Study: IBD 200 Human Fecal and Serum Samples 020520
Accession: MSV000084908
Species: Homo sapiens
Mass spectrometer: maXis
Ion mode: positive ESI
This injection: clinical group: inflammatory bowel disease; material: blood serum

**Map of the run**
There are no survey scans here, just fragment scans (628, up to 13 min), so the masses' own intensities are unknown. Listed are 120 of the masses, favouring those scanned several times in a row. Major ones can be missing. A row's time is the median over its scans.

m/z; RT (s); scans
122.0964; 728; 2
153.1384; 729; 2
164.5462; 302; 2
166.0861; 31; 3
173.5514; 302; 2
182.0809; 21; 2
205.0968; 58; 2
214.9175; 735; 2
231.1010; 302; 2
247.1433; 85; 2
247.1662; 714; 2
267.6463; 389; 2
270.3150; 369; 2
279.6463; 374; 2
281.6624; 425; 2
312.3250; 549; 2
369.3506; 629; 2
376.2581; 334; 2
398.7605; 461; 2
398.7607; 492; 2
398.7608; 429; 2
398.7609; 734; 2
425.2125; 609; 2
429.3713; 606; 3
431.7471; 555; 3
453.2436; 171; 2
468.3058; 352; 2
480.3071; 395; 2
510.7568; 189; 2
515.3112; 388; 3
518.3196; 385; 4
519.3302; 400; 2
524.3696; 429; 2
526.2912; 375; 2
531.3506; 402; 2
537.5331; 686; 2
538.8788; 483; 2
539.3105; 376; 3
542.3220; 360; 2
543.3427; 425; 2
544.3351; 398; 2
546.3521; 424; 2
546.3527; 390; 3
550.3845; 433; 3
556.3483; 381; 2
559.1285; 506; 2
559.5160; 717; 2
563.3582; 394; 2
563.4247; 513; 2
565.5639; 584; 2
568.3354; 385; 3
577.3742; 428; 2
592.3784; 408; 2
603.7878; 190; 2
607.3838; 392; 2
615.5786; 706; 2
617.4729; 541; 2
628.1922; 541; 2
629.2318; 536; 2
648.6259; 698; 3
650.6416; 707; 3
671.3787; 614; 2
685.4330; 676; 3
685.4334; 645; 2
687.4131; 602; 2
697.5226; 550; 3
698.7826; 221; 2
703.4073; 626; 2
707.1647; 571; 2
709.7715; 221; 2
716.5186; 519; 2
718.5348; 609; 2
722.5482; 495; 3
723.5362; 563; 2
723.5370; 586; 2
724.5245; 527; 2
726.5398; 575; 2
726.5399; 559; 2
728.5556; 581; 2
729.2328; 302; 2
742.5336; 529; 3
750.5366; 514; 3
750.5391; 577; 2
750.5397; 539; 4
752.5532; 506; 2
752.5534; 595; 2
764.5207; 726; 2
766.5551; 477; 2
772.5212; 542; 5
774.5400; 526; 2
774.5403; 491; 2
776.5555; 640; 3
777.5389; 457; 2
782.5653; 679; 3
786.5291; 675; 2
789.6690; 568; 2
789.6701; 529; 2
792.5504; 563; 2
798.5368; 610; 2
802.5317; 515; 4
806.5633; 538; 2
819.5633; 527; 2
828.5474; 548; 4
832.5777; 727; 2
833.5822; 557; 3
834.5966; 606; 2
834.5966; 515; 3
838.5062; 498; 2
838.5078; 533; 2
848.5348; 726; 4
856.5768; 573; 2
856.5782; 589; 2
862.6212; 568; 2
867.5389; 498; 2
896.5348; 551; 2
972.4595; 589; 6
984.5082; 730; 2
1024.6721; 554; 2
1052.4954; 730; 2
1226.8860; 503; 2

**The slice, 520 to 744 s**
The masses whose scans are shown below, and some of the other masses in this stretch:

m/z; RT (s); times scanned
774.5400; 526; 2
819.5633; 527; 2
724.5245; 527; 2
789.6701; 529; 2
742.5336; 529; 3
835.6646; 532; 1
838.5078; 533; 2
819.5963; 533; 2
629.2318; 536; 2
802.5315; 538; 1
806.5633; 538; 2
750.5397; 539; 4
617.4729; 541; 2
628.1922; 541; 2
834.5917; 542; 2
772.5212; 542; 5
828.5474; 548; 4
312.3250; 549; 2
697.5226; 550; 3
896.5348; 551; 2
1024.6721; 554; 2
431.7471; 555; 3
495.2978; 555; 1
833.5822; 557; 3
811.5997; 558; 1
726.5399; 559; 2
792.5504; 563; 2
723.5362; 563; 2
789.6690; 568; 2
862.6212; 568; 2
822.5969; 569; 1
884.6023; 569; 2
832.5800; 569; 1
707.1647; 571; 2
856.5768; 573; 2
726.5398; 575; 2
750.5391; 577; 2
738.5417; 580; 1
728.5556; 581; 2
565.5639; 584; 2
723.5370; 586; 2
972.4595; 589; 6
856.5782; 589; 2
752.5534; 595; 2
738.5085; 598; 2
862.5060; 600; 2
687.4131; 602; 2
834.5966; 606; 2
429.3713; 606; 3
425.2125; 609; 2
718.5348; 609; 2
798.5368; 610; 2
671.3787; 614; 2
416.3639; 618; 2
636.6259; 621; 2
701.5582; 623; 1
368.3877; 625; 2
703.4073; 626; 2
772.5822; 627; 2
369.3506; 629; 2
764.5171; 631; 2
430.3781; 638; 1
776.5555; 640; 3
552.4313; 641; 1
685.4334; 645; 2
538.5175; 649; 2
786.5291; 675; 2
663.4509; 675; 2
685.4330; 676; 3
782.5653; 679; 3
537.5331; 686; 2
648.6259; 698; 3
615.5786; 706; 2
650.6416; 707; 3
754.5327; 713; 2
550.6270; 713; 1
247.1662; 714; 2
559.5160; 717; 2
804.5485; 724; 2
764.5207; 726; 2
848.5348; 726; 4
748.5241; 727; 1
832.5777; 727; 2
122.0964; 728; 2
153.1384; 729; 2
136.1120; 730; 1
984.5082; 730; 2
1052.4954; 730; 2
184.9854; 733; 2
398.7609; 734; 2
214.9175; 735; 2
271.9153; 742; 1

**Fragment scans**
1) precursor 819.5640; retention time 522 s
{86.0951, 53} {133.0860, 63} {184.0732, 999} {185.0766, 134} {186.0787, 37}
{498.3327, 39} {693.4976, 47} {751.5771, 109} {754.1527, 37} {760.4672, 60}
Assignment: A weak lead: PC 38:8, C46H76NO8P, [M+NH4]+. A better scan would help confirm this.
Peaks:
  693.4976 = C39H70N2O6P+

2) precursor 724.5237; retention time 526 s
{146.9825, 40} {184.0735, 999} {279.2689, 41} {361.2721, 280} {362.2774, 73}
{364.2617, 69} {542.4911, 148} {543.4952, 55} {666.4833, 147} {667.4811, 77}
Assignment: Composition C41H75NO7P+; not identified further. Class: Glycerophospholipids.
Peaks:
  364.2617 = C18H39NO4P+
  279.2689 = C19H35O+

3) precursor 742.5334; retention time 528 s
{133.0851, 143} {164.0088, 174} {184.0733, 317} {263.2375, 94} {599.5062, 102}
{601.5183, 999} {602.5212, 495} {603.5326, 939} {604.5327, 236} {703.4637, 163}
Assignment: Composition C41H77NO8P+; not identified further. Class: Glycerophospholipids.
Peaks:
  604.5327 = C38H70NO4+
  599.5062 = C39H67O4+
  263.2375 = C18H31O+

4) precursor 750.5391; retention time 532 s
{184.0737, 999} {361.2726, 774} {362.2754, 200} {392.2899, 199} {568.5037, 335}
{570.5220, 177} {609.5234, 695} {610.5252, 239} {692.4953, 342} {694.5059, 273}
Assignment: Composition C43H77NO7P+; not identified further. A better scan would help confirm this.

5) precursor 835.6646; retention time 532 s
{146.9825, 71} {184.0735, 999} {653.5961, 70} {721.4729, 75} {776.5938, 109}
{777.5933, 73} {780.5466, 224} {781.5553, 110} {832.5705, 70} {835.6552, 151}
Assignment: Composition C47H93N2NaO6P+; not identified further. Class: Sphingolipids.
Peaks:
  777.5933 = C43H83N2NaO6P+ (loss of C4H10)
  776.5938 = C44H84NNaO6P+ (loss of C3H9N)
  653.5961 = C41H78N2NaO2+
  146.9825 = C2H5NaO4P+

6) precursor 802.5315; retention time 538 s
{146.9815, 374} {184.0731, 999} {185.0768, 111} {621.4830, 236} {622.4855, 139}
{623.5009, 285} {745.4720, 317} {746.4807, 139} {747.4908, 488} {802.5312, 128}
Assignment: Probably PC 38:8, C46H76NO8P, as [M+H]+.
Peaks:
  747.4908 = C42H70NO8P+•
  746.4807 = C42H69NO8P+ (loss of C4H8)
  745.4720 = C42H68NO8P+•

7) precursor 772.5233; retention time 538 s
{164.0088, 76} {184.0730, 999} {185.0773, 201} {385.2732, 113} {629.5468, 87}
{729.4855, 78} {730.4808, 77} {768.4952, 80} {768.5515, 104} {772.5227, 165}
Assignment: Tentative composition C43H76NNaO7P+. Class: Glycerophospholipids. This ion alone may not settle the call.
Peaks:
  772.5227 = C43H76NNaO7P+ (precursor)
  730.4808 = C40H70NNaO7P+ (loss of C3H6)
  729.4855 = C41H71NaO7P+ (loss of C2H5N)
  164.0088 = C2H8NNaO4P+

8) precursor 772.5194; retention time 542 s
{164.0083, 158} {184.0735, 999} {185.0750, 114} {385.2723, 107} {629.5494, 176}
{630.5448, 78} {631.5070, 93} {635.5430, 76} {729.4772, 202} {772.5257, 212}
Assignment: Tentative composition C43H76NNaO7P+. This ion alone may not settle the call.
Peaks:
  772.5257 = C43H76NNaO7P+ (precursor)
  729.4772 = C40H69NNaO7P+•
  630.5448 = C38H73NNaO4+
  629.5494 = C39H74NaO4+
  164.0083 = C2H8NNaO4P+

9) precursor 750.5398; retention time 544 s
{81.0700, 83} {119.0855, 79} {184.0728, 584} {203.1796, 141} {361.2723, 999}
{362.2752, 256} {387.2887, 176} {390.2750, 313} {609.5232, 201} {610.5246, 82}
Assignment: Composition C43H77NO7P+; not identified further.

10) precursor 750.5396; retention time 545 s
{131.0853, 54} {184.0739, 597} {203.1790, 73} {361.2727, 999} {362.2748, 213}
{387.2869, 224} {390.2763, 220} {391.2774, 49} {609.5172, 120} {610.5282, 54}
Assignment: Composition C43H77NO7P+; not identified further.

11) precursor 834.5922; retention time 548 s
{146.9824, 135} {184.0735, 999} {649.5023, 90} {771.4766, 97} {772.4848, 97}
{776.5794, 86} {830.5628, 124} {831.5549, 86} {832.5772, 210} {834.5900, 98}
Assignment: Probably PC 40:6, C48H84NO8P, as [M+H]+. A better scan would help confirm this.
Peaks:
  649.5023 = C39H70O5P+

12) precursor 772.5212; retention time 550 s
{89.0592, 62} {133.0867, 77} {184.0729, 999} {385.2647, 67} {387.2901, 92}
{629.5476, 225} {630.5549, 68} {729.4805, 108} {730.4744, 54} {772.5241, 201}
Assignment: Tentative composition C43H76NNaO7P+. This ion alone may not settle the call.

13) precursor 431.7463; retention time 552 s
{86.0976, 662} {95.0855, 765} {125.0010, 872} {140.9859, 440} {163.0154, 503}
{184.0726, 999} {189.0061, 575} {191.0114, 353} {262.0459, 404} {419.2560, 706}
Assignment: Low-mass fragments fit 95.0855 C7H11+, 86.0976 C5H12N+. No formula scored well. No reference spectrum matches.

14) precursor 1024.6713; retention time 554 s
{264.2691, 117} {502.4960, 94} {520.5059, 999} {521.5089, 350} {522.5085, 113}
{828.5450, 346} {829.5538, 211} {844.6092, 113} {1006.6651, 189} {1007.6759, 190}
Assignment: Composition C52H98NO18+; not identified further. A better scan would help confirm this. Much of the strong signal is not assigned to this ion.

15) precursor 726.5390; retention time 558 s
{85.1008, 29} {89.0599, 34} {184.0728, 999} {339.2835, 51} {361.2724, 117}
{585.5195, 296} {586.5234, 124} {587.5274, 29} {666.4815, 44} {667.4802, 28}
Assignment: Composition C41H77NO7P+; not identified further.

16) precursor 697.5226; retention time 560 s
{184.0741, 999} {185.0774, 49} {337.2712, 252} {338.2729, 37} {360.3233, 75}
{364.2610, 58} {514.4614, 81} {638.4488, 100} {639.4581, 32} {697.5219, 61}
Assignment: Composition C37H75N2NaO6P+; not identified further.
Peaks:
  697.5219 = C37H75N2NaO6P+ (precursor)
  514.4614 = C32H61NNaO2+

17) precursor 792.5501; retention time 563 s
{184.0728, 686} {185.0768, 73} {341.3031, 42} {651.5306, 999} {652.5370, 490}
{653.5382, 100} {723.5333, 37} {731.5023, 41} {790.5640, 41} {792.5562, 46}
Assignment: Composition C45H79NO8P+; not identified further. Class: Glycerophospholipids.
Peaks:
  792.5562 = C45H79NO8P+ (precursor)
  731.5023 = C43H72O7P+ (loss of C2H7NO)

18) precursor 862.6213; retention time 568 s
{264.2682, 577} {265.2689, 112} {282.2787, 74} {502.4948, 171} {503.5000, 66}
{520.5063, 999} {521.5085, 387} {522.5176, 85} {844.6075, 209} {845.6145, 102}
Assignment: Tentative composition C46H88NO13+. A better scan would help confirm this.

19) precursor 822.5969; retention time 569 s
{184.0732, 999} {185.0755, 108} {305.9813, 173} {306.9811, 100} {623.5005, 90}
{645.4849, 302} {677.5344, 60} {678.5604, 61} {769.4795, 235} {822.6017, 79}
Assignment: Composition C47H85NO8P+; not identified further. Class: Glycerophospholipids.
Peaks:
  822.6017 = C47H85NO8P+ (precursor)
  678.5604 = C41H77NO4P+
  645.4849 = C36H70O7P+
  623.5005 = C34H72O7P+

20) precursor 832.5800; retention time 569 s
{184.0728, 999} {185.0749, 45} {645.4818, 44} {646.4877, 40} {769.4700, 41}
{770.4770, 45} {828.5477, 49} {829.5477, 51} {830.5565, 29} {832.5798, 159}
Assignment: Composition C46H84NNaO8P+; not identified further. Class: Glycerophospholipids. This ion alone may not settle the call.

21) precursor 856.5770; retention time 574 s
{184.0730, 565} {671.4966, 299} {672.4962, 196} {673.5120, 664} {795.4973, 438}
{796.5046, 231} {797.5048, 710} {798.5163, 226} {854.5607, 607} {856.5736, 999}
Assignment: No formula scored well. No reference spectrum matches.

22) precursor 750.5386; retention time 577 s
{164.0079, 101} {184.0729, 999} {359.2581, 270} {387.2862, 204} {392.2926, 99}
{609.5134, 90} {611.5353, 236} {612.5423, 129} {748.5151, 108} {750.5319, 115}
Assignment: Composition C43H77NO7P+; not identified further. Class: Glycerophospholipids.
Peaks:
  392.2926 = C20H43NO4P+
  359.2581 = C23H35O3+

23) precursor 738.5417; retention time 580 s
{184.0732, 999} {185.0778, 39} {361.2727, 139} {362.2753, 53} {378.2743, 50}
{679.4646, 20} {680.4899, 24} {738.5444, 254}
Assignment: Lipid: PC O-34:5 (C42H76NO7P, [M+H]+).

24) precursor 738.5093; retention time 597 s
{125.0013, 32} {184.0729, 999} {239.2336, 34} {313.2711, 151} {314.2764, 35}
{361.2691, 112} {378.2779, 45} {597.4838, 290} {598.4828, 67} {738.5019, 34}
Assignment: Composition C41H73NO8P+; not identified further. Class: Glycerophospholipids.
Peaks:
  738.5019 = C41H73NO8P+ (precursor)
  378.2779 = C19H41NO4P+

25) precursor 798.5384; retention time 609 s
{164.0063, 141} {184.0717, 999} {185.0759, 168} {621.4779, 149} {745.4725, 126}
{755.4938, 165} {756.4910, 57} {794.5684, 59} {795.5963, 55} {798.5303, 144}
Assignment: Composition C45H78NNaO7P+; not identified further. Class: Glycerophospholipids. This ion alone may not settle the call.
Peaks:
  755.4938 = C42H71NNaO7P+•

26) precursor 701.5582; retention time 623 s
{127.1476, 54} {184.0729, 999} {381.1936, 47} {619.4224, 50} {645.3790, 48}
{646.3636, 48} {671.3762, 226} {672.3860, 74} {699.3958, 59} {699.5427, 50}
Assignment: SM 34:2;O2, C39H77N2O6P, [M+H]+; sphingomyelin by its class-specific fragments.

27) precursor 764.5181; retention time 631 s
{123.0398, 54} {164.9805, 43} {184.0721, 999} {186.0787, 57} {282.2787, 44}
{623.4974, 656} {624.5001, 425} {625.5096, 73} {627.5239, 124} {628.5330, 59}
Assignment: Composition C43H75NO8P+; not identified further.

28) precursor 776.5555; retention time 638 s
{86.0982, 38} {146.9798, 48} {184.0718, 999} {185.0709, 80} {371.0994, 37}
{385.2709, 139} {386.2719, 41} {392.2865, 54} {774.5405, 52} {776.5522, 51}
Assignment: Tentative composition C45H79NO7P+. This spectrum alone may not be enough to confirm it.

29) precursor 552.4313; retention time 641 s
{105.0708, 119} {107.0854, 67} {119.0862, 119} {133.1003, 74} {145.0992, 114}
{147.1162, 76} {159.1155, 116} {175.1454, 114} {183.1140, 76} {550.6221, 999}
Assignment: Low-mass fragments fit 119.0862 C9H11+, 107.0854 C8H11+, 105.0708 C8H9+. No formula scored well. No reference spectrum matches.

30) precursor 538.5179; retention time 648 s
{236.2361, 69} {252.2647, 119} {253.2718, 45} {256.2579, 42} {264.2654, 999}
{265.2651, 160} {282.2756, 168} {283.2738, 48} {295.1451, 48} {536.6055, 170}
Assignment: Composition C34H68NO3+; not identified further. A better scan would help confirm this. Much of the strong signal is not assigned to this ion.

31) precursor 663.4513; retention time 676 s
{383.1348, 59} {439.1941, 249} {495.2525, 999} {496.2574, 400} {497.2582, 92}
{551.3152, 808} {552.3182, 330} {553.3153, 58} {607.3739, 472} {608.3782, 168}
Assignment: Tentative composition C42H64O4P+. Much of the strong signal is not assigned to this ion.

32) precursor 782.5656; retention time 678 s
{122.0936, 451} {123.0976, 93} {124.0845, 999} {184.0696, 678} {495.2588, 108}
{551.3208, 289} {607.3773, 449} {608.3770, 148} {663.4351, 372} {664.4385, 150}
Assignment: Tentative composition C44H81NO8P+. Much of the strong signal is not assigned to this ion.

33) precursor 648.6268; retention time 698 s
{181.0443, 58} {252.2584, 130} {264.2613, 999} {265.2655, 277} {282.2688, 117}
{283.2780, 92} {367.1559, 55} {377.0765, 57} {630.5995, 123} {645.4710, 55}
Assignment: Composition C42H82NO3+; not identified further. A better scan would help confirm this. Much of the strong signal is not assigned to this ion.

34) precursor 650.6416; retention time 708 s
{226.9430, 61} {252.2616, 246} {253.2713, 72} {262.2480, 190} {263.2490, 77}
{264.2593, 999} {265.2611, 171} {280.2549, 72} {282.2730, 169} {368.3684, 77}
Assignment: Tentative composition C42H84NO3+. Much of the strong signal is not assigned to this ion.

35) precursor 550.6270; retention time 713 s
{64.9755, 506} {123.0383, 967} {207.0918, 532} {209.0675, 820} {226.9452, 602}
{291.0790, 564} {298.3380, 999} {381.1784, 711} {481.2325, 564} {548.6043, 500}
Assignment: Tentative composition C38H80N+. A better scan would help confirm this.

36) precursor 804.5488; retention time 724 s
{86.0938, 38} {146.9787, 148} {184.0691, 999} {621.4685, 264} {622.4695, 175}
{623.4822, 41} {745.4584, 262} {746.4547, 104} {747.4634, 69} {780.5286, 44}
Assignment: Tentative composition C46H79NO8P+.

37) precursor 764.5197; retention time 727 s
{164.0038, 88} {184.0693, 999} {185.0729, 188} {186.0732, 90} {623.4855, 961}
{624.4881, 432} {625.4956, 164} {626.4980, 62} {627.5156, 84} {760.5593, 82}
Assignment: Tentative composition C43H75NO8P+.

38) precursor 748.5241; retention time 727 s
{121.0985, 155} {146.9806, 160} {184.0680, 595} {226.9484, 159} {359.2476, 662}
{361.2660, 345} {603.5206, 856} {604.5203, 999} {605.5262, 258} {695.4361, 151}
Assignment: Tentative composition C43H75NO7P+.

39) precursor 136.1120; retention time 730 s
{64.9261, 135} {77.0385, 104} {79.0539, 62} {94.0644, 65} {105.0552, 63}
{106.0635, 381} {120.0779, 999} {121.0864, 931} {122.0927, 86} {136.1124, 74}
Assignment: Composition C9H14N+; not identified further. A better scan would help confirm this. Much of the strong signal is not assigned to this ion.

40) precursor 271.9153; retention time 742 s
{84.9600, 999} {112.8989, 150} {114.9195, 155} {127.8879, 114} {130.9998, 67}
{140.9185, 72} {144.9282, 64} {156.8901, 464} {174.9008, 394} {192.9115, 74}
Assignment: Likely inorganic or metal-containing ion.

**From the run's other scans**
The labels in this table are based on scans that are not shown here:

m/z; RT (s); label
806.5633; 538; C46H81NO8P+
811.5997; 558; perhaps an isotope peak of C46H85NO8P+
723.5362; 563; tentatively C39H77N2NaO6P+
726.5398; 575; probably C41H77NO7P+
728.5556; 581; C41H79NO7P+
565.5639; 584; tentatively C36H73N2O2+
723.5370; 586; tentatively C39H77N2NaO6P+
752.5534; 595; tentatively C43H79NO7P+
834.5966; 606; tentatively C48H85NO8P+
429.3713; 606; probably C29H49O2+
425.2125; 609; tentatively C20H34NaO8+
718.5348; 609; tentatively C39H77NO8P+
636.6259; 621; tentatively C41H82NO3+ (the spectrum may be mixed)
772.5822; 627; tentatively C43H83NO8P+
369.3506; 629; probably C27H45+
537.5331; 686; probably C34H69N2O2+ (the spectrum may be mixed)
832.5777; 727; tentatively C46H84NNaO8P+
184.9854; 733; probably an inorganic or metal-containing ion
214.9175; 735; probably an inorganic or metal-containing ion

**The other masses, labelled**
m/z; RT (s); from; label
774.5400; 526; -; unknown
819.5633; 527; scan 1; tentatively PC 38:8, C46H76NO8P [M+NH4]+
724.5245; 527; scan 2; C41H75NO7P+
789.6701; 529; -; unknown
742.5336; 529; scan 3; C41H77NO8P+
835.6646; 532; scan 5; C47H93N2NaO6P+
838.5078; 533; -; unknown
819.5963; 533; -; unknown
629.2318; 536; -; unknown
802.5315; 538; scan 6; likely PC 38:8, C46H76NO8P [M+H]+
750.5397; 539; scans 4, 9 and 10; probably C43H77NO7P+
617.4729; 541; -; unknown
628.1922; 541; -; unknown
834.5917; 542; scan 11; likely PC 40:6, C48H84NO8P [M+H]+
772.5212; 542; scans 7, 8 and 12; tentatively C43H76NNaO7P+
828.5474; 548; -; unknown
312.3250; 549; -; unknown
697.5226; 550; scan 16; C37H75N2NaO6P+
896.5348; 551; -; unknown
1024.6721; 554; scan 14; probably C52H98NO18+ (the spectrum may be mixed)
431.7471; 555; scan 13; unknown
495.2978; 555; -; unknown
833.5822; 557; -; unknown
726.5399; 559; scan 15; probably C41H77NO7P+
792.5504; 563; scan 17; C45H79NO8P+
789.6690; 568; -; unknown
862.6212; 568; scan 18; tentatively C46H88NO13+
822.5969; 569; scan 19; C47H85NO8P+
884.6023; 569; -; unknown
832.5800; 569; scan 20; probably C46H84NNaO8P+
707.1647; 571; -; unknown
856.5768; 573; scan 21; unknown
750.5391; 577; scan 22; C43H77NO7P+
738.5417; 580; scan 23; PC O-34:5, C42H76NO7P [M+H]+
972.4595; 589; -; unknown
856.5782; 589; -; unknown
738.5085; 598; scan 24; C41H73NO8P+
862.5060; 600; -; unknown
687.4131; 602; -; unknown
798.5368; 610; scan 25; probably C45H78NNaO7P+
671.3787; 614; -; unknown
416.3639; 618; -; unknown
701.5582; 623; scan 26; SM 34:2;O2, C39H77N2O6P [M+H]+
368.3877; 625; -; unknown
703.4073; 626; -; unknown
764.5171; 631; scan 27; probably C43H75NO8P+
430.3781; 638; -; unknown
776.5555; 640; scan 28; tentatively C45H79NO7P+
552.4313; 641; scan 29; unknown
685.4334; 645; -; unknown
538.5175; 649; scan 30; probably C34H68NO3+ (the spectrum may be mixed)
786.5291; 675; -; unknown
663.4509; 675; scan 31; tentatively C42H64O4P+ (the spectrum may be mixed)
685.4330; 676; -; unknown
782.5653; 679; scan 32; tentatively C44H81NO8P+ (the spectrum may be mixed)
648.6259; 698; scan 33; probably C42H82NO3+ (the spectrum may be mixed)
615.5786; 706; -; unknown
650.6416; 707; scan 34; tentatively C42H84NO3+ (the spectrum may be mixed)
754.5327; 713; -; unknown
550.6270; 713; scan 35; tentatively C38H80N+
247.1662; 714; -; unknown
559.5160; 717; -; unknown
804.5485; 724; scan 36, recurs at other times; tentatively C46H79NO8P+ (perhaps background, or a peak's tail)
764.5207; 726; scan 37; tentatively C43H75NO8P+
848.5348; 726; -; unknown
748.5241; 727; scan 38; tentatively C43H75NO7P+
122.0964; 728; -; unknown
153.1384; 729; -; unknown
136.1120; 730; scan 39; probably C9H14N+ (the spectrum may be mixed)
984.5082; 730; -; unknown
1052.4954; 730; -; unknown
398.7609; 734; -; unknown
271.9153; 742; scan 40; probably an inorganic or metal-containing ion